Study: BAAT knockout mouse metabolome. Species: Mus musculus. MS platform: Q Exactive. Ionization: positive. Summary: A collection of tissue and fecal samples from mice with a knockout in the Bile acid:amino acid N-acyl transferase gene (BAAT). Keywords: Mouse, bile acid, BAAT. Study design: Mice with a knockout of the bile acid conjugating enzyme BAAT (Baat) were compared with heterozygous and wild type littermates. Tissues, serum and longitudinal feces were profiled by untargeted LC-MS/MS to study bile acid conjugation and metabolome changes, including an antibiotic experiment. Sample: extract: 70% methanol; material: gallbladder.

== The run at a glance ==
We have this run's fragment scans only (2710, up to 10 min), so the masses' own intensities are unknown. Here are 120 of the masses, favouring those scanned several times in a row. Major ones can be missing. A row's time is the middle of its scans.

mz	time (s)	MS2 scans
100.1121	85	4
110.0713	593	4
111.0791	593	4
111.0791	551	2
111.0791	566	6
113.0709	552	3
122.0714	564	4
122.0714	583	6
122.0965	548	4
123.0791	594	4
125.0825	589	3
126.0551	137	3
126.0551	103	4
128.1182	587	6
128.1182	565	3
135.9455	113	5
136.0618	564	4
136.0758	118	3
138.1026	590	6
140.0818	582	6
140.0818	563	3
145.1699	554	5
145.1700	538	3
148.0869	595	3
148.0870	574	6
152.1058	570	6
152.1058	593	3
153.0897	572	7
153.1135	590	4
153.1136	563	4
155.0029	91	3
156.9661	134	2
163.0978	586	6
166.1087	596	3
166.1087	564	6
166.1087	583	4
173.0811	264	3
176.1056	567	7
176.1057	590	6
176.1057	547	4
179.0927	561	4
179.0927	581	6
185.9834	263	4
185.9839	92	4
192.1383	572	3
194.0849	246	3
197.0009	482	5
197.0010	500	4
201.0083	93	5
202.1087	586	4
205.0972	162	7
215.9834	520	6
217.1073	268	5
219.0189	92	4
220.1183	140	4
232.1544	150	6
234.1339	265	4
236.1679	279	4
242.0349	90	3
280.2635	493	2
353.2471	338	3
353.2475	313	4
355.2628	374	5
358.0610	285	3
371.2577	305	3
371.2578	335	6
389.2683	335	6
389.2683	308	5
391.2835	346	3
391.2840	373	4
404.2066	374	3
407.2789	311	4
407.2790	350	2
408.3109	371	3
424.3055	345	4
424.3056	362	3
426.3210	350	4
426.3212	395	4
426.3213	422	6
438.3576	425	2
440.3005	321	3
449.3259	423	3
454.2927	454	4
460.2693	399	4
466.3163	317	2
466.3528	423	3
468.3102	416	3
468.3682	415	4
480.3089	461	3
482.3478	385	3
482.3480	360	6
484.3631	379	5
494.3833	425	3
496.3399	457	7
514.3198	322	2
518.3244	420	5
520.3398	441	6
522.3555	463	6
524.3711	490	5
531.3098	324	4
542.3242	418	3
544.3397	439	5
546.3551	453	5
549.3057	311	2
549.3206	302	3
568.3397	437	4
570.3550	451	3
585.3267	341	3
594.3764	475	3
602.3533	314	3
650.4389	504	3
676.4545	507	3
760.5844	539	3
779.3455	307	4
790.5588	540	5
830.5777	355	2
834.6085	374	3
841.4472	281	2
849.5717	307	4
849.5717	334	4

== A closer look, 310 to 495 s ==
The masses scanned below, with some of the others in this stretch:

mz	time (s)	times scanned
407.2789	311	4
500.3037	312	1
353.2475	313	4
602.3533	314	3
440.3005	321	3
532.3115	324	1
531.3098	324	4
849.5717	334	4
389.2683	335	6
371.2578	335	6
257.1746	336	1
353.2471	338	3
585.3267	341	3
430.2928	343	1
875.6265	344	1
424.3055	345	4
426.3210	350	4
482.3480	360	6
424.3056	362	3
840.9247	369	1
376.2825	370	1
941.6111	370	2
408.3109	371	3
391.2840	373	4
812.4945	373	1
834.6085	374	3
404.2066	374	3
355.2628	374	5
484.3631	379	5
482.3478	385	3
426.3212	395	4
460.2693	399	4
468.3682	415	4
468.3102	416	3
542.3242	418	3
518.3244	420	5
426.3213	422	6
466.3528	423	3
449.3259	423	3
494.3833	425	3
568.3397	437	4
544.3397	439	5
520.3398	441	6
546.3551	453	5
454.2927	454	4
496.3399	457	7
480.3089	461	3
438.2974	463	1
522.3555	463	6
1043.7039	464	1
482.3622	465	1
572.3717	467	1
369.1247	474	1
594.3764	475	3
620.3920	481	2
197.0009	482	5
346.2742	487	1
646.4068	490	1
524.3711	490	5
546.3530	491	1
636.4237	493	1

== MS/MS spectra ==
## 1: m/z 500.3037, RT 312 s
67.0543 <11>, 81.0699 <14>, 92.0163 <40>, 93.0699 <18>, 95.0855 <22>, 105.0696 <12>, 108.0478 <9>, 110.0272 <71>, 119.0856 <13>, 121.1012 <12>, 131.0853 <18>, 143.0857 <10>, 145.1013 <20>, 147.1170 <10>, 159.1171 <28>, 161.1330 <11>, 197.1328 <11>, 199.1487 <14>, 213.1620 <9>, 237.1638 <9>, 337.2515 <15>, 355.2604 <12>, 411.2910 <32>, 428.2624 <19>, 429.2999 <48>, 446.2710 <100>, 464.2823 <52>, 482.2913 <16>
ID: Likely formula C26H45NO6S ([M+H]+, ion C26H46NO6S+). Likely class: Steroids and steroid derivatives.
Peak assignments: m/z 67.0543 C5H7+; m/z 81.0699 C6H9+; m/z 92.0163 C2H6NOS+; m/z 93.0699 C7H9+; m/z 95.0855 C7H11+; m/z 105.0696 C8H9+; m/z 108.0478 C3H10NOS+; m/z 110.0272 C2H8NO2S+; m/z 119.0856 C9H11+; m/z 121.1012 C9H13+; m/z 131.0853 C10H11+; m/z 143.0857 C11H11+; m/z 145.1013 C11H13+; m/z 147.1170 C11H15+; m/z 159.1171 C12H15+; m/z 161.1330 C12H17+; m/z 197.1328 C15H17+; m/z 199.1487 C15H19+; m/z 237.1638 C18H21+; m/z 428.2624 C26H38NO2S+; m/z 446.2710 C26H40NO3S+ (3 H2O lost); m/z 464.2823 C26H42NO4S+ (2 H2O lost)

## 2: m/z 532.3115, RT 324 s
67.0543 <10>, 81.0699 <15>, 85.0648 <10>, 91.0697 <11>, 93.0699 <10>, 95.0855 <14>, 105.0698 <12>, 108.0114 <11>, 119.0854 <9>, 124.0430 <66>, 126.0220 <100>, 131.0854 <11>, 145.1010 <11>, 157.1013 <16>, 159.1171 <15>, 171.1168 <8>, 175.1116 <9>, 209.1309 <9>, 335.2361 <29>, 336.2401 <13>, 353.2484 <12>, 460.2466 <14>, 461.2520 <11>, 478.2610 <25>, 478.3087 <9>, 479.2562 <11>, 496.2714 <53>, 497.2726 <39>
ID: Likely formula C26H43NO7S ([M+NH4]+, ion C26H47N2O7S+). The selected precursor is its M+1 isotope peak.

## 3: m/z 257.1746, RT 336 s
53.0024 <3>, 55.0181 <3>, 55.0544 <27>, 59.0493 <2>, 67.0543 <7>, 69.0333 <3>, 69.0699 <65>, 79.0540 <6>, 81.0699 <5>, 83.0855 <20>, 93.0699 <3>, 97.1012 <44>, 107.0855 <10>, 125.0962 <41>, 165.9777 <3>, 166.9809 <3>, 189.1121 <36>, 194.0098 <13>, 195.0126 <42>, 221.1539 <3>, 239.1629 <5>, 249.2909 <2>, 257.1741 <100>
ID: Likely formula C14H24O4 ([M+H]+, ion C14H25O4+).
Chance of each structure for C14H24O4 [M+H]+: 1,7-dioxacyclohexadecane-8,16-dione, O=C1CCCCCCCC(=O)OCCCCCO1 0.30; 3,3-dimethyl-1,5-dioxacyclotetradecane-6,14-dione, CC1(C)COC(=O)CCCCCCCC(=O)OC1 0.24; other 0.46
Peak assignments: m/z 53.0024 C3HO+; m/z 55.0181 C3H3O+; m/z 55.0544 C4H7+; m/z 67.0543 C5H7+; m/z 69.0333 C4H5O+; m/z 69.0699 C5H9+; m/z 79.0540 C6H7+; m/z 81.0699 C6H9+; m/z 83.0855 C6H11+; m/z 93.0699 C7H9+; m/z 97.1012 C7H13+; m/z 107.0855 C8H11+; m/z 125.0962 C8H13O+; m/z 189.1121 C9H17O4+ (C5H8 lost); m/z 221.1539 C14H21O2+ (2 H2O lost); m/z 257.1741 C14H25O4+ precursor

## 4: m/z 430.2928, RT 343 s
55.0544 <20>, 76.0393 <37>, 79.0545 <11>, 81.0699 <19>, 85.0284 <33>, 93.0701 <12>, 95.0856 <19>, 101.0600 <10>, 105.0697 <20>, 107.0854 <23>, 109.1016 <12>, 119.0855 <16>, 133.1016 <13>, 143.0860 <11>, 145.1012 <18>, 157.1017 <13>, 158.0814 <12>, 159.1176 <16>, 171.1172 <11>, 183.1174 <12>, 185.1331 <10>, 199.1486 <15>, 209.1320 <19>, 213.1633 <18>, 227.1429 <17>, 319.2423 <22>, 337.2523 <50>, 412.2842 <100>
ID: Low-mass fragments fit 171.1172 C13H15+, 158.0814 C7H12NO3+, 157.1017 C12H13+, 145.1012 C11H13+, 143.0860 C11H11+, 133.1016 C10H13+, 119.0855 C9H11+, 109.1016 C8H13+, 107.0854 C8H11+, 105.0697 C8H9+, 101.0600 C5H9O2+, 95.0856 C7H11+, 93.0701 C7H9+, 85.0284 C4H5O2+, 81.0699 C6H9+, 79.0545 C6H7+, 76.0393 C2H6NO2+, 55.0544 C4H7+.

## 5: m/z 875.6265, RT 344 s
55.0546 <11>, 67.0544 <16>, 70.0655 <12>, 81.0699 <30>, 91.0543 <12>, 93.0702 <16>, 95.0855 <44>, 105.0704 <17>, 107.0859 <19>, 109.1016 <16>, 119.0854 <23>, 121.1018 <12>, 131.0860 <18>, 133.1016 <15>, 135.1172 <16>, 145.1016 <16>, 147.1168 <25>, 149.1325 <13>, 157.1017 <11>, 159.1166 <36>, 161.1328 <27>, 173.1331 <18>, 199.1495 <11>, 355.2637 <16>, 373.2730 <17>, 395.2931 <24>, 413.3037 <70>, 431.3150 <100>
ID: Low-mass fragments fit 161.1328 C12H17+, 159.1166 C12H15+, 157.1017 C12H13+, 149.1325 C11H17+, 147.1168 C11H15+, 145.1016 C11H13+, 135.1172 C10H15+, 133.1016 C10H13+, 131.0860 C10H11+, 119.0854 C9H11+, 109.1016 C8H13+, 107.0859 C8H11+, 105.0704 C8H9+, 95.0855 C7H11+, 93.0702 C7H9+, 91.0543 C7H7+, 81.0699 C6H9+, 70.0655 C4H8N+, 67.0544 C5H7+, 55.0546 C4H7+.

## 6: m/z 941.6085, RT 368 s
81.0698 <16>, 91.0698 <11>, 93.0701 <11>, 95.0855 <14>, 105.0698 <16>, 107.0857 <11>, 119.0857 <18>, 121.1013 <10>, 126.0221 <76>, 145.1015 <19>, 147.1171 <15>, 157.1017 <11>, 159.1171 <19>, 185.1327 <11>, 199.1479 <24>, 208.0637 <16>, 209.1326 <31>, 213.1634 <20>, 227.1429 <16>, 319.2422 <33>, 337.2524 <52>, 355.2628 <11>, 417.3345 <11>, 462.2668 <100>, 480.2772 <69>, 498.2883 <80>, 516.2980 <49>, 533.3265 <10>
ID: Tentative composition C54H89N2O7S2+. Another ion of the same compound would help confirm this.
Peak assignments: m/z 81.0698 C6H9+; m/z 93.0701 C7H9+; m/z 95.0855 C7H11+; m/z 105.0698 C8H9+; m/z 107.0857 C8H11+; m/z 119.0857 C9H11+; m/z 121.1013 C9H13+; m/z 126.0221 C2H8NO3S+; m/z 145.1015 C11H13+; m/z 147.1171 C11H15+; m/z 157.1017 C12H13+; m/z 159.1171 C12H15+; m/z 185.1327 C14H17+; m/z 199.1479 C15H19+; m/z 208.0637 C7H14NO4S+; m/z 213.1634 C16H21+; m/z 227.1429 C16H19O+; m/z 355.2628 C24H35O2+; m/z 417.3345 C23H49N2S2+; m/z 462.2668 C26H40NO4S+; m/z 480.2772 C26H42NO5S+; m/z 498.2883 C26H44NO6S+

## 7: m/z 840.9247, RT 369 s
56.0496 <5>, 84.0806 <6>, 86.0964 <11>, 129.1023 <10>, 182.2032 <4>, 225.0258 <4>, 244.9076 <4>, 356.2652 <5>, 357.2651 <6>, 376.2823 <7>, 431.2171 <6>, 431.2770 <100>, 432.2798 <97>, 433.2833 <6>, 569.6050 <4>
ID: Low-mass fragments fit 129.1023 C6H13N2O+, 86.0964 C5H12N+, 84.0806 C5H10N+.

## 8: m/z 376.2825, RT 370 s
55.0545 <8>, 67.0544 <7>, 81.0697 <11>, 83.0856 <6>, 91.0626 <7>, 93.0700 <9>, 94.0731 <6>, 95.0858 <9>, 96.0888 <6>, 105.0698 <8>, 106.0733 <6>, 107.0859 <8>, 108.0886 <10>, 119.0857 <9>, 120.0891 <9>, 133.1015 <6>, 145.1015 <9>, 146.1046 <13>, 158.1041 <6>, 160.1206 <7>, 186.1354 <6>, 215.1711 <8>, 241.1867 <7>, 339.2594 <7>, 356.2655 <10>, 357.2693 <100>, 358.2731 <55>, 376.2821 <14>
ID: Mass differences fit H2O to 358.2731. Low-mass fragments fit 145.1015 C11H13+, 133.1015 C10H13+, 119.0857 C9H11+, 107.0859 C8H11+, 105.0698 C8H9+, 95.0858 C7H11+, 93.0700 C7H9+, 83.0856 C6H11+, 81.0697 C6H9+, 67.0544 C5H7+, 55.0545 C4H7+.

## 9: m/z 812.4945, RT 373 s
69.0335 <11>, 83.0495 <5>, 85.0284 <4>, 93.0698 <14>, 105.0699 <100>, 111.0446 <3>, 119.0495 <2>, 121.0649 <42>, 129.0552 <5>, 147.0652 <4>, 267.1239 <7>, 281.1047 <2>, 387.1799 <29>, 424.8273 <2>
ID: Low-mass fragments fit 121.0649 C8H9O+, 105.0699 C8H9+, 93.0698 C7H9+, 69.0335 C4H5O+.

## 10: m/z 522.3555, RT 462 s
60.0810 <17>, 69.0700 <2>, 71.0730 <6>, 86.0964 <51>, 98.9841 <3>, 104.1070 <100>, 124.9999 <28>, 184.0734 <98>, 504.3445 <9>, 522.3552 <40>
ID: Level 3: LPC 18:1 | C26H52NO7P | [M+H]+.
Peak assignments: m/z 60.0810 C3H10N+; m/z 86.0964 C5H12N+; m/z 104.1070 C5H14NO+; m/z 124.9999 C2H6O4P+; m/z 184.0734 C5H15NO4P+; m/z 504.3445 C26H51NO6P+ (H2O lost); m/z 522.3552 C26H53NO7P+ precursor

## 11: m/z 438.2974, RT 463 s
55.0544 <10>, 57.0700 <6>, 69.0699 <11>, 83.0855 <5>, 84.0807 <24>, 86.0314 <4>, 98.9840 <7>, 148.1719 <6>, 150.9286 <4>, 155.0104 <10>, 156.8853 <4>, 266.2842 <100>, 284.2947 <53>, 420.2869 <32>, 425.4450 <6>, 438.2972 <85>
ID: Level 3: C21H44NO6P | [M+H]+ | LPE O-16:1 or isomer.
Peak assignments: m/z 83.0855 C6H11+; m/z 84.0807 C5H10N+; m/z 98.9840 H4O4P+; m/z 155.0104 C3H8O5P+; m/z 266.2842 C18H36N+; m/z 284.2947 C18H38NO+; m/z 420.2869 C21H43NO5P+ (H2O lost); m/z 438.2972 C21H45NO6P+ precursor

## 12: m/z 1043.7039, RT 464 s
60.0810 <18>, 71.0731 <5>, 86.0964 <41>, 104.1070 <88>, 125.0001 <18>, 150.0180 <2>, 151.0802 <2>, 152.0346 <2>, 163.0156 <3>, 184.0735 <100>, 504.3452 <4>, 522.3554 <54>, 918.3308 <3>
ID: Comes out with scan 10, and the two masses fit one molecule, C26H52NO7P, as [M+H]+ there and [2M+H]+ here. The ion is then C52H105N2O14P2+.
Peak assignments: m/z 60.0810 C3H10N+; m/z 86.0964 C5H12N+; m/z 104.1070 C5H14NO+; m/z 125.0001 C2H6O4P+; m/z 184.0735 C5H15NO4P+; m/z 504.3452 C26H51NO6P+

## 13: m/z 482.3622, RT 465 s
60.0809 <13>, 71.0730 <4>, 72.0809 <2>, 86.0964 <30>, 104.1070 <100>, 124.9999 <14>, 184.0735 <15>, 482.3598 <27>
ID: LPC O-16:0, C24H52NO6P, [M+H]+ (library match).
Peak assignments: m/z 60.0809 C3H10N+; m/z 86.0964 C5H12N+; m/z 104.1070 C5H14NO+; m/z 124.9999 C2H6O4P+; m/z 184.0735 C5H15NO4P+; m/z 482.3598 C24H53NO6P+ precursor

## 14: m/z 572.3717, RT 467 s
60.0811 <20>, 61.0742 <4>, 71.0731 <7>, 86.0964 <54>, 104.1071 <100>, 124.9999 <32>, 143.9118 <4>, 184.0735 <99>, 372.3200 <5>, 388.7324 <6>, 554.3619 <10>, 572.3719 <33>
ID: Lipid: LPC 22:4 (C30H54NO7P, [M+H]+).
Peak assignments: m/z 60.0811 C3H10N+; m/z 86.0964 C5H12N+; m/z 104.1071 C5H14NO+; m/z 124.9999 C2H6O4P+; m/z 184.0735 C5H15NO4P+; m/z 554.3619 C30H53NO6P+ (H2O lost); m/z 572.3719 C30H55NO7P+ precursor

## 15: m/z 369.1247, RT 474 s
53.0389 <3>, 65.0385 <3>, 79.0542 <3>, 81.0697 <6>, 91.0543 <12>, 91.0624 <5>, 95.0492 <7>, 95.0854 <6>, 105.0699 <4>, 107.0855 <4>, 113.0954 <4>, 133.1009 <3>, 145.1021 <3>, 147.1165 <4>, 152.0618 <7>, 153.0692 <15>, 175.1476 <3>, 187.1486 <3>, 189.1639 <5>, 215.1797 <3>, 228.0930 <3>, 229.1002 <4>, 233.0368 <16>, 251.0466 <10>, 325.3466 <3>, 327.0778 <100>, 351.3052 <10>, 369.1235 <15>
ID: Likely formula C21H21O4P ([M+H]+, ion C21H22O4P+). Likely class: Organic phosphoric acids and derivatives.
Chance of each structure for C21H21O4P [M+H]+: 2-Isopropylphenyl diphenyl phosphate, CC(C)c1ccccc1OP(=O)(Oc1ccccc1)Oc1ccccc1 0.22; diphenyl (4-propan-2-ylphenyl) phosphate, CC(C)c1ccc(OP(=O)(Oc2ccccc2)Oc2ccccc2)cc1 0.13; other 0.65
Peak assignments: m/z 81.0697 C6H9+; m/z 91.0543 C7H7+; m/z 95.0492 C6H7O+; m/z 95.0854 C7H11+; m/z 105.0699 C8H9+; m/z 107.0855 C8H11+; m/z 113.0954 C7H13O+; m/z 147.1165 C11H15+; m/z 153.0692 C12H9+; m/z 233.0368 C12H10O3P+; m/z 251.0466 C12H12O4P+; m/z 327.0778 C18H16O4P+ (C3H6 lost); m/z 369.1235 C21H22O4P+ precursor

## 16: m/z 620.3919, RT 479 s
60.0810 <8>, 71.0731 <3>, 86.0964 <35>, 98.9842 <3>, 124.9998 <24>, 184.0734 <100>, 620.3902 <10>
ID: The ion is C31H59NO9P+.
Peak assignments: m/z 60.0810 C3H10N+; m/z 86.0964 C5H12N+; m/z 124.9998 C2H6O4P+; m/z 184.0734 C5H15NO4P+; m/z 620.3902 C31H59NO9P+ precursor

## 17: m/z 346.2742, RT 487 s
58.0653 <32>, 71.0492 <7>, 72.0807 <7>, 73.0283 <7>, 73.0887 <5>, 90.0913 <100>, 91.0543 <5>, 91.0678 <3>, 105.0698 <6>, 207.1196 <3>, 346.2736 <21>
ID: C22H36NO2+ fits the precursor's mass; [M+H]+ of C22H35NO2. Structure not assigned.
Peak assignments: m/z 58.0653 C3H8N+; m/z 71.0492 C4H7O+; m/z 72.0807 C4H10N+; m/z 73.0283 C3H5O2+; m/z 90.0913 C4H12NO+; m/z 91.0543 C7H7+; m/z 105.0698 C8H9+; m/z 346.2736 C22H36NO2+ precursor

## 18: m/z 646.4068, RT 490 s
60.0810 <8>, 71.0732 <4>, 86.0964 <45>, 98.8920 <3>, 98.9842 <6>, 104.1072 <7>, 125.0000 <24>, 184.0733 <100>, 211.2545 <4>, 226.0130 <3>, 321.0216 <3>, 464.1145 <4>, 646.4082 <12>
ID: Tentative composition C33H61NO9P+.
Peak assignments: m/z 60.0810 C3H10N+; m/z 86.0964 C5H12N+; m/z 98.9842 H4O4P+; m/z 104.1072 C5H14NO+; m/z 125.0000 C2H6O4P+; m/z 184.0733 C5H15NO4P+; m/z 646.4082 C33H61NO9P+ precursor

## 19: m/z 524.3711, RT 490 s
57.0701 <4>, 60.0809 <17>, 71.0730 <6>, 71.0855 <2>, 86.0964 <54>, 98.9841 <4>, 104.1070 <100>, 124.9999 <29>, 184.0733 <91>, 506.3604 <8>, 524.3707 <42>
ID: Level 3: LPC 18:0 | C26H54NO7P | [M+H]+.
Peak assignments: m/z 60.0809 C3H10N+; m/z 86.0964 C5H12N+; m/z 104.1070 C5H14NO+; m/z 124.9999 C2H6O4P+; m/z 184.0733 C5H15NO4P+; m/z 506.3604 C26H53NO6P+ (H2O lost); m/z 524.3707 C26H55NO7P+ precursor

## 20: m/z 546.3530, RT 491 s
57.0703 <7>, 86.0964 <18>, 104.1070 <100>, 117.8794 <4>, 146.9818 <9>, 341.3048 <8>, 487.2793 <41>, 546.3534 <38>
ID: Appears at about the same time as scan 19, and together they fit one molecule, C26H54NO7P, as [M+H]+ there and [M+Na]+ here. C26H54NO7P, seen as [M+Na]+: LPC 18:0.
Peak assignments: m/z 86.0964 C5H12N+; m/z 104.1070 C5H14NO+; m/z 146.9818 C2H5NaO4P+; m/z 341.3048 C21H41O3+; m/z 487.2793 C23H45NaO7P+ (C3H9N lost); m/z 546.3534 C26H54NNaO7P+ precursor

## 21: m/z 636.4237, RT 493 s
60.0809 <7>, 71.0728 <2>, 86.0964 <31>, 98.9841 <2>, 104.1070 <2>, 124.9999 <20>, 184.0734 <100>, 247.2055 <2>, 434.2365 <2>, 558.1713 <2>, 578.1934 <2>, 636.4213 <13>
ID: The ion is C32H63NO9P+.
Peak assignments: m/z 60.0809 C3H10N+; m/z 86.0964 C5H12N+; m/z 124.9999 C2H6O4P+; m/z 184.0734 C5H15NO4P+; m/z 636.4213 C32H63NO9P+ precursor

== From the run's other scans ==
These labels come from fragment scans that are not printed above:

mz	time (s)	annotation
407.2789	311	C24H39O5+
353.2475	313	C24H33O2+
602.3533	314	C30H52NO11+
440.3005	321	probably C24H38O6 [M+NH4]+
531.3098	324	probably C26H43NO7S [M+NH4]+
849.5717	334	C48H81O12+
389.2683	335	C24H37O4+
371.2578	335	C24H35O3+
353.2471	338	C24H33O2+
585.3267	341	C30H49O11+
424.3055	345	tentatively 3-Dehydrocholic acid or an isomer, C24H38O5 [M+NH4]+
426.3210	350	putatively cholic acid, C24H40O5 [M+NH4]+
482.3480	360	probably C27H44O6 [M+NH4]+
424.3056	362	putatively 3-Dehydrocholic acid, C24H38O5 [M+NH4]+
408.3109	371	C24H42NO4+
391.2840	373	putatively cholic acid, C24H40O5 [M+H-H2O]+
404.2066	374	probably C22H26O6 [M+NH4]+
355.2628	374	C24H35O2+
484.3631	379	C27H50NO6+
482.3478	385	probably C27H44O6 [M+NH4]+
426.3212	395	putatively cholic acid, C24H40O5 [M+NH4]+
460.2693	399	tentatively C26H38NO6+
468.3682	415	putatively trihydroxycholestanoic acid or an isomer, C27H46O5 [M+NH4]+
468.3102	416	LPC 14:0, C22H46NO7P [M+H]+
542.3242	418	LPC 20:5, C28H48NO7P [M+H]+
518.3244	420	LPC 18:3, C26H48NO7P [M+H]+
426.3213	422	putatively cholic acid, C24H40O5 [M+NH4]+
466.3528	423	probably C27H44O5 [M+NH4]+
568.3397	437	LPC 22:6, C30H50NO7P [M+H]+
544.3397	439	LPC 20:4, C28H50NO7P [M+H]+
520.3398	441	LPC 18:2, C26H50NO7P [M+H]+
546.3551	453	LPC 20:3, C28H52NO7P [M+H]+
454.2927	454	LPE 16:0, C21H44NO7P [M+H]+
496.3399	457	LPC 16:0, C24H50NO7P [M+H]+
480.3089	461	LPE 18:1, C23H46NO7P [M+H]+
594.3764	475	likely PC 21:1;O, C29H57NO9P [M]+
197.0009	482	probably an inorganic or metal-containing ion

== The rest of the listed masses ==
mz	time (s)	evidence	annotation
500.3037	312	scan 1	probably C26H45NO6S [M+H]+
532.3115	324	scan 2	perhaps an isotope peak of C26H47N2O7S+
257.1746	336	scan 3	probably C14H24O4 [M+H]+
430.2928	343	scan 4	unknown
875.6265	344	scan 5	unknown
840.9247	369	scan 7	unknown
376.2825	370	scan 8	unknown
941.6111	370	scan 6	tentatively C54H89N2O7S2+
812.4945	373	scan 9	unknown
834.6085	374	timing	probably [2M+NH4]+ of the molecule that gives 391.2840 (putatively cholic acid)
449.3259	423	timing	probably [M+H]+ of the molecule that gives 466.3528 (C27H44O5)
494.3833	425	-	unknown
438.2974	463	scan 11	tentatively LPE O-16:1 or an isomer, C21H44NO6P [M+H]+
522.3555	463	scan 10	LPC 18:1, C26H52NO7P [M+H]+
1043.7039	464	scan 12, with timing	probably [2M+H]+ of the molecule that gives 522.3555 (LPC 18:1)
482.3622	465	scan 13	putatively LPC O-16:0, C24H52NO6P [M+H]+
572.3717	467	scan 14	LPC 22:4, C30H54NO7P [M+H]+
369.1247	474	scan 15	probably C21H21O4P [M+H]+
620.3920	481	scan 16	C31H59NO9P+
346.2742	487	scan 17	probably C22H35NO2 [M+H]+
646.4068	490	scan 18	tentatively C33H61NO9P+
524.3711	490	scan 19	LPC 18:0, C26H54NO7P [M+H]+
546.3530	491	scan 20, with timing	probably [M+Na]+ of the molecule that gives 524.3711 (LPC 18:0)
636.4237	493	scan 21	C32H63NO9P+

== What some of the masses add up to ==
- At 373 s, 2 masses probably come from one molecule, putatively cholic acid (C24H40O5): 391.2840 [M+H-H2O]+ and 834.6085 [2M+NH4]+.
- At 423 s, 2 masses probably come from one molecule, C27H44O5: 466.3528 [M+NH4]+ and 449.3259 [M+H]+.
- At 463 s, 2 masses probably come from one molecule, LPC 18:1 (C26H52NO7P): 522.3555 [M+H]+ and 1043.7039 [2M+H]+.
- At 490 s, 2 masses probably come from one molecule, LPC 18:0 (C26H54NO7P): 524.3711 [M+H]+ and 546.3530 [M+Na]+.